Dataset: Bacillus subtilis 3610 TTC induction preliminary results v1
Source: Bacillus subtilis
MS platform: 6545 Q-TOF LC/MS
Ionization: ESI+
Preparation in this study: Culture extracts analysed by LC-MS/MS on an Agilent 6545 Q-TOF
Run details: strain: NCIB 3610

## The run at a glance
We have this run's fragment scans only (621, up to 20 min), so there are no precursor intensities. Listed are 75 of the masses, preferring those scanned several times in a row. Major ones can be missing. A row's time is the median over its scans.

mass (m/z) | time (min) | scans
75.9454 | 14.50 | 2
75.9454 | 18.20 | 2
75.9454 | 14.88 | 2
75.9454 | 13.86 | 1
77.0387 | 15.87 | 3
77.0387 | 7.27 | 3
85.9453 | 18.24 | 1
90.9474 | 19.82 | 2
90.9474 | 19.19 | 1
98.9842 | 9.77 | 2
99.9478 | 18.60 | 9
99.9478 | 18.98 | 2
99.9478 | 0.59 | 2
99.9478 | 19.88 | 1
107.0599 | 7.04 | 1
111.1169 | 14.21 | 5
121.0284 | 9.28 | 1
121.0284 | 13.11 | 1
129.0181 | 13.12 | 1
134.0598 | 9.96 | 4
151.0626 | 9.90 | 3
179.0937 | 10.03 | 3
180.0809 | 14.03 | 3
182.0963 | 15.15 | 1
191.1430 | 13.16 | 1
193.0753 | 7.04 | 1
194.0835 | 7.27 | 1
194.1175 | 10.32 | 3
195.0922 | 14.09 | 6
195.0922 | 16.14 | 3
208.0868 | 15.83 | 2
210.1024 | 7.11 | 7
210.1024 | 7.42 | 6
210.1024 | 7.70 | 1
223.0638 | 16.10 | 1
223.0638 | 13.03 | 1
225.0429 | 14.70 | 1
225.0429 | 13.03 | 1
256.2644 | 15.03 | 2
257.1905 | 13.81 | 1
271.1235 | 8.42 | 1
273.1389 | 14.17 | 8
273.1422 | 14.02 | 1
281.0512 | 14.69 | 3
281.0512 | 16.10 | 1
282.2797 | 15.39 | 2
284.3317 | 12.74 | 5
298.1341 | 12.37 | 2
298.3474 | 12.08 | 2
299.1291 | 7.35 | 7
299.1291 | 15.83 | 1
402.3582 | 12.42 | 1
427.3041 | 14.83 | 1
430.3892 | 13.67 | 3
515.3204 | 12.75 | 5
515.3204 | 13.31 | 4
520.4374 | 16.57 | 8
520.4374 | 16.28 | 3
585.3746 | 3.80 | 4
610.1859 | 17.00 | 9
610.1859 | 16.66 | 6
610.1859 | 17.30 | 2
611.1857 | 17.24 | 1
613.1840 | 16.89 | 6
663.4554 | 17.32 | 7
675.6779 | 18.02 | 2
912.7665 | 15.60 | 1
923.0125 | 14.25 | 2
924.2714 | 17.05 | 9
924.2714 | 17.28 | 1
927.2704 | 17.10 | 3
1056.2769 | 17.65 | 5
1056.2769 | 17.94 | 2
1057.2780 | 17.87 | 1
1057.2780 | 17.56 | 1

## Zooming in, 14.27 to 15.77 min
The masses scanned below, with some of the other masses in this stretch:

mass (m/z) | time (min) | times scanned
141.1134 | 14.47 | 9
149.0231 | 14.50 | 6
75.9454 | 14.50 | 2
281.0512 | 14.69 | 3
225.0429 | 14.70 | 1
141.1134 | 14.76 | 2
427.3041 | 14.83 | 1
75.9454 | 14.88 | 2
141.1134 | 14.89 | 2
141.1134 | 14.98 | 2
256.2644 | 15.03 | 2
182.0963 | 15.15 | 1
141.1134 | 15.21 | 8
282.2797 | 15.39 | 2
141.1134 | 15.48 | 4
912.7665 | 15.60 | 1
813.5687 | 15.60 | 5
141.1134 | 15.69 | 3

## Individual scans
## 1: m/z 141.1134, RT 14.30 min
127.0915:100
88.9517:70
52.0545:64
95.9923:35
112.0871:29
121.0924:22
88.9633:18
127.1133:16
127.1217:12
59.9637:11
Best ion formula, uncertain: C6H13N4+. Some main peaks are unassigned, so the spectrum may be mixed.

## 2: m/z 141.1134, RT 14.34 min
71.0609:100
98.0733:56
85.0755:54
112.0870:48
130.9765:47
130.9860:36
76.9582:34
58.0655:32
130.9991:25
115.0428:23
Composition C6H13N4+; not identified further.
Annotated peaks:
  58.0655 = C3H8N+ (loss of C3H5N3)
  71.0609 = C3H7N2+ (loss of C3H6N2)
  85.0755 = C4H9N2+ (loss of C2H4N2)
  112.0870 = C5H10N3+ (loss of CH3N)

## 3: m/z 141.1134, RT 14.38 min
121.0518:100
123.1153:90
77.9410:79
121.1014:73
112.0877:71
C6H13N4+; most likely C6H12N4 as [M+H]+. No structure assigned. Some main peaks are unassigned, so the spectrum may be mixed.

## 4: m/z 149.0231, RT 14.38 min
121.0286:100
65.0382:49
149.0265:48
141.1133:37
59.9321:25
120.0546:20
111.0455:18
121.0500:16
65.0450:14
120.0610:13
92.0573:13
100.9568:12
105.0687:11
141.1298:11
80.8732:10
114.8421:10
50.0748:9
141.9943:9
Composition C8H5O3+; not identified further. Some main peaks are unassigned, so the spectrum may be mixed.

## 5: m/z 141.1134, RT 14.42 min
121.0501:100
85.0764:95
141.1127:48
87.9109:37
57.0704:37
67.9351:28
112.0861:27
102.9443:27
Composition C6H13N4+; not identified further.

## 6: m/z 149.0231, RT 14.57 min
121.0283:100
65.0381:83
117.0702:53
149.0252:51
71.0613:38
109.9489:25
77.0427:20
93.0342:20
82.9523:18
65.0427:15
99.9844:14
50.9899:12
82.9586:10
Precursor loses CO to 121.0283.

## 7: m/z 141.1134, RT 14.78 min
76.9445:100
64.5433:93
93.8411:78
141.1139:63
Composition C6H13N4+; not identified further. This scan alone may not settle the call. Some main peaks are unassigned, so the spectrum may be mixed.

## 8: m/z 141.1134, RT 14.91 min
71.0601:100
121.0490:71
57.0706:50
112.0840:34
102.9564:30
Composition C6H13N4+; not identified further.
Annotated peaks:
  57.0706 = C4H9+ (loss of C2H4N4)
  71.0601 = C3H7N2+ (loss of C3H6N2)

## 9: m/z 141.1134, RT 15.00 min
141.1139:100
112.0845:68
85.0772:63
Composition C6H13N4+; not identified further. This scan alone may not settle the call.

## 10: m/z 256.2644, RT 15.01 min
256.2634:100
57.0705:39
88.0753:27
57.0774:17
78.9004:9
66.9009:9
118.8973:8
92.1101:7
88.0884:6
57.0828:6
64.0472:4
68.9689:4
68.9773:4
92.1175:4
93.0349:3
Best ion formula, uncertain: C16H34NO+.
Annotated peaks:
  57.0705 = C4H9+
  88.0753 = C4H10NO+
  256.2634 = C16H34NO+ precursor

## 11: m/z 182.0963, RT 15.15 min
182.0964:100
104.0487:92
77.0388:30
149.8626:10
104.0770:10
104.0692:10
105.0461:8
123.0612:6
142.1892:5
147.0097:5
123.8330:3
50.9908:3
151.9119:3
Tentatively N,1-diphenylmethanimine, C(=Nc1ccccc1)c1ccccc1 (C13H11N, [M+H]+).
Ranked candidates for C13H11N [M+H]+:
  N,1-diphenylmethanimine, C(=Nc1ccccc1)c1ccccc1, p=58%
  not listed, p=42%
Annotated peaks:
  77.0388 = C6H5+
  104.0487 = C7H6N+ (loss of C6H6)
  182.0964 = C13H12N+ precursor

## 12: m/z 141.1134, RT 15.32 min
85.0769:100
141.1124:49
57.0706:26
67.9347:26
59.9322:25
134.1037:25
C6H13N4+; most likely C6H12N4 as [M+H]+. No structure assigned.
Ranked candidates for C6H12N4 [M+H]+:
  Methenamine, C1N2CN3CN1CN(C2)C3, p=49%
  not listed, p=51%
Annotated peaks:
  57.0706 = C4H9+ (loss of C2H4N4)
  85.0769 = C4H9N2+ (loss of C2H4N2)
  141.1124 = C6H13N4+ precursor

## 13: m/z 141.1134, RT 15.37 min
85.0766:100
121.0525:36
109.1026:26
C6H13N4+; most likely C6H12N4 as [M+H]+. No structure assigned.
Ranked candidates for C6H12N4 [M+H]+:
  Methenamine, C1N2CN3CN1CN(C2)C3, p=49%
  not listed, p=51%
Annotated peaks:
  85.0766 = C4H9N2+ (loss of C2H4N2)

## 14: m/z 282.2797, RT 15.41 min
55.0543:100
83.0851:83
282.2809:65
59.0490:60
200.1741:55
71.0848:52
Composition C18H36NO+; not identified further.
Annotated peaks:
  55.0543 = C4H7+
  59.0490 = C3H7O+
  71.0848 = C5H11+
  83.0851 = C6H11+
  282.2809 = C18H36NO+ precursor

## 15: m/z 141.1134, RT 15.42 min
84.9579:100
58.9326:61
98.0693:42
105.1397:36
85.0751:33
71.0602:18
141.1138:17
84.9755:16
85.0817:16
Best ion formula, uncertain: C6H13N4+. Some main peaks are unassigned, so the spectrum may be mixed.

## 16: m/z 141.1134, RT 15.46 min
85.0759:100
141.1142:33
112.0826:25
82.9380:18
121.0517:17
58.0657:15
[M+H]+ of C6H12N4; a weak lead is Methenamine, C1N2CN3CN1CN(C2)C3 or something close to it.
Ranked candidates for C6H12N4 [M+H]+:
  Methenamine, C1N2CN3CN1CN(C2)C3, p=32%
  1,3,5,7-tetrazatricyclo[5.1.1.13,5]decane, C1N2CN1CN1CN(C1)C2, p=11%
  not listed, p=57%
Annotated peaks:
  58.0657 = C3H8N+ (loss of C3H5N3)
  85.0759 = C4H9N2+ (loss of C2H4N2)
  141.1142 = C6H13N4+ precursor

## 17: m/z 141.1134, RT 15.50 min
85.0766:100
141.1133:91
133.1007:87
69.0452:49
C6H13N4+; most likely C6H12N4 as [M+H]+. No structure assigned.
Ranked candidates for C6H12N4 [M+H]+:
  Methenamine, C1N2CN3CN1CN(C2)C3, p=32%
  3-methylidene-1,2,4-triazocan-6-imine, C=C1NCC(=N)CCNN1, p=3%
  not listed, p=65%
Annotated peaks:
  69.0452 = C3H5N2+ (loss of C3H8N2)
  85.0766 = C4H9N2+ (loss of C2H4N2)
  141.1133 = C6H13N4+ precursor

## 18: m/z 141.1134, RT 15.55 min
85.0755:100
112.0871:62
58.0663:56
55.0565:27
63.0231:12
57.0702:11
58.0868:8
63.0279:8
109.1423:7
[M+H]+ of C6H12N4; probably Methenamine, C1N2CN3CN1CN(C2)C3 or a near isomer.
Ranked candidates for C6H12N4 [M+H]+:
  Methenamine, C1N2CN3CN1CN(C2)C3, p=16%
  not listed, p=84%
Annotated peaks:
  57.0702 = C4H9+ (loss of C2H4N4)
  85.0755 = C4H9N2+ (loss of C2H4N2)
  112.0871 = C5H10N3+ (loss of CH3N)

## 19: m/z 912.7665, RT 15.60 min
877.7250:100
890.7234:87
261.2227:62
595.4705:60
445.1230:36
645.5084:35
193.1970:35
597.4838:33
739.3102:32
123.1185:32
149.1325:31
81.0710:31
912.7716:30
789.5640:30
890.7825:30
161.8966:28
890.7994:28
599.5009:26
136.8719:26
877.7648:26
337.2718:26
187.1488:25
Precursor loses H2O + NH3 to 877.7250.

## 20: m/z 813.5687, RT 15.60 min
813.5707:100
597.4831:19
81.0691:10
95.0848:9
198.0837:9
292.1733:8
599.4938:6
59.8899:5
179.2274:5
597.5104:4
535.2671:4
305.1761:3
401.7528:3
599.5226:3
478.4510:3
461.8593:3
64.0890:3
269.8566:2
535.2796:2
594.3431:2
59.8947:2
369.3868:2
No confident match or formula.

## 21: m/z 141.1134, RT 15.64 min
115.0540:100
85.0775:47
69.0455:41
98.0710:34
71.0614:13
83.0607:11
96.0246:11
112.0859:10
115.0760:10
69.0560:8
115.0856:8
Composition C6H13N4+; not identified further. This scan alone may not settle the call. Some main peaks are unassigned, so the spectrum may be mixed.

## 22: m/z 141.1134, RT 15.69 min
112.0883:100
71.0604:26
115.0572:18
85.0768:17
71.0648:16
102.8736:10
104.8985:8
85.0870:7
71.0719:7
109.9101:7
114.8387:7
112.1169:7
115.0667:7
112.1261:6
Composition C6H13N4+; not identified further. This scan alone may not settle the call.

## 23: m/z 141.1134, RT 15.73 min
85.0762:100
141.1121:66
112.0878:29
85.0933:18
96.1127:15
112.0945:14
[M+H]+ of C6H12N4; a weak lead is Methenamine, C1N2CN3CN1CN(C2)C3 or something close to it.
Ranked candidates for C6H12N4 [M+H]+:
  Methenamine, C1N2CN3CN1CN(C2)C3, p=32%
  1,3,5,7-tetrazatricyclo[5.1.1.13,5]decane, C1N2CN1CN1CN(C1)C2, p=16%
  not listed, p=52%
Annotated peaks:
  85.0762 = C4H9N2+ (loss of C2H4N2)
  112.0878 = C5H10N3+ (loss of CH3N)
  141.1121 = C6H13N4+ precursor

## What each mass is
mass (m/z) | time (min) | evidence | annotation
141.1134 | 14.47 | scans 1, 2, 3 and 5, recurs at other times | probably C6H12N4 [M+H]+ (the spectrum may be mixed) (perhaps background, or a peak's tail)
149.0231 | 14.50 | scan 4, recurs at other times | probably C8H5O3+ (the spectrum may be mixed) (perhaps background, or a peak's tail)
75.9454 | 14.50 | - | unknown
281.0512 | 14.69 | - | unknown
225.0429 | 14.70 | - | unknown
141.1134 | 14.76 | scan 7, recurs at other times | probably C6H13N4+ (the spectrum may be mixed) (perhaps background, or a peak's tail)
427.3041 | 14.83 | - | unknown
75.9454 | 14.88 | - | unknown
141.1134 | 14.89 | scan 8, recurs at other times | C6H13N4+ (perhaps background, or a peak's tail)
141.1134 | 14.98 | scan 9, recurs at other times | probably C6H13N4+ (perhaps background, or a peak's tail)
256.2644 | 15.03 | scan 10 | tentatively C16H34NO+
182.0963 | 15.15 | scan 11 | tentatively N,1-diphenylmethanimine, C13H11N [M+H]+
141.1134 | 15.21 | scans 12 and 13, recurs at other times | probably C6H12N4 [M+H]+ (perhaps background, or a peak's tail)
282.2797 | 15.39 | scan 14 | C18H36NO+
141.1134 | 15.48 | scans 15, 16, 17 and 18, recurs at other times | likely Methenamine or an isomer, C6H12N4 [M+H]+, usually a lab contaminant (perhaps background, or a peak's tail)
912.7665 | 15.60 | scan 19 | unknown
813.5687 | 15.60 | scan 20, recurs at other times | unknown (perhaps background, or a peak's tail)
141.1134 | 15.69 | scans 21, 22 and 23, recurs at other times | tentatively Methenamine or an isomer, C6H12N4 [M+H]+, usually a lab contaminant (perhaps background, or a peak's tail)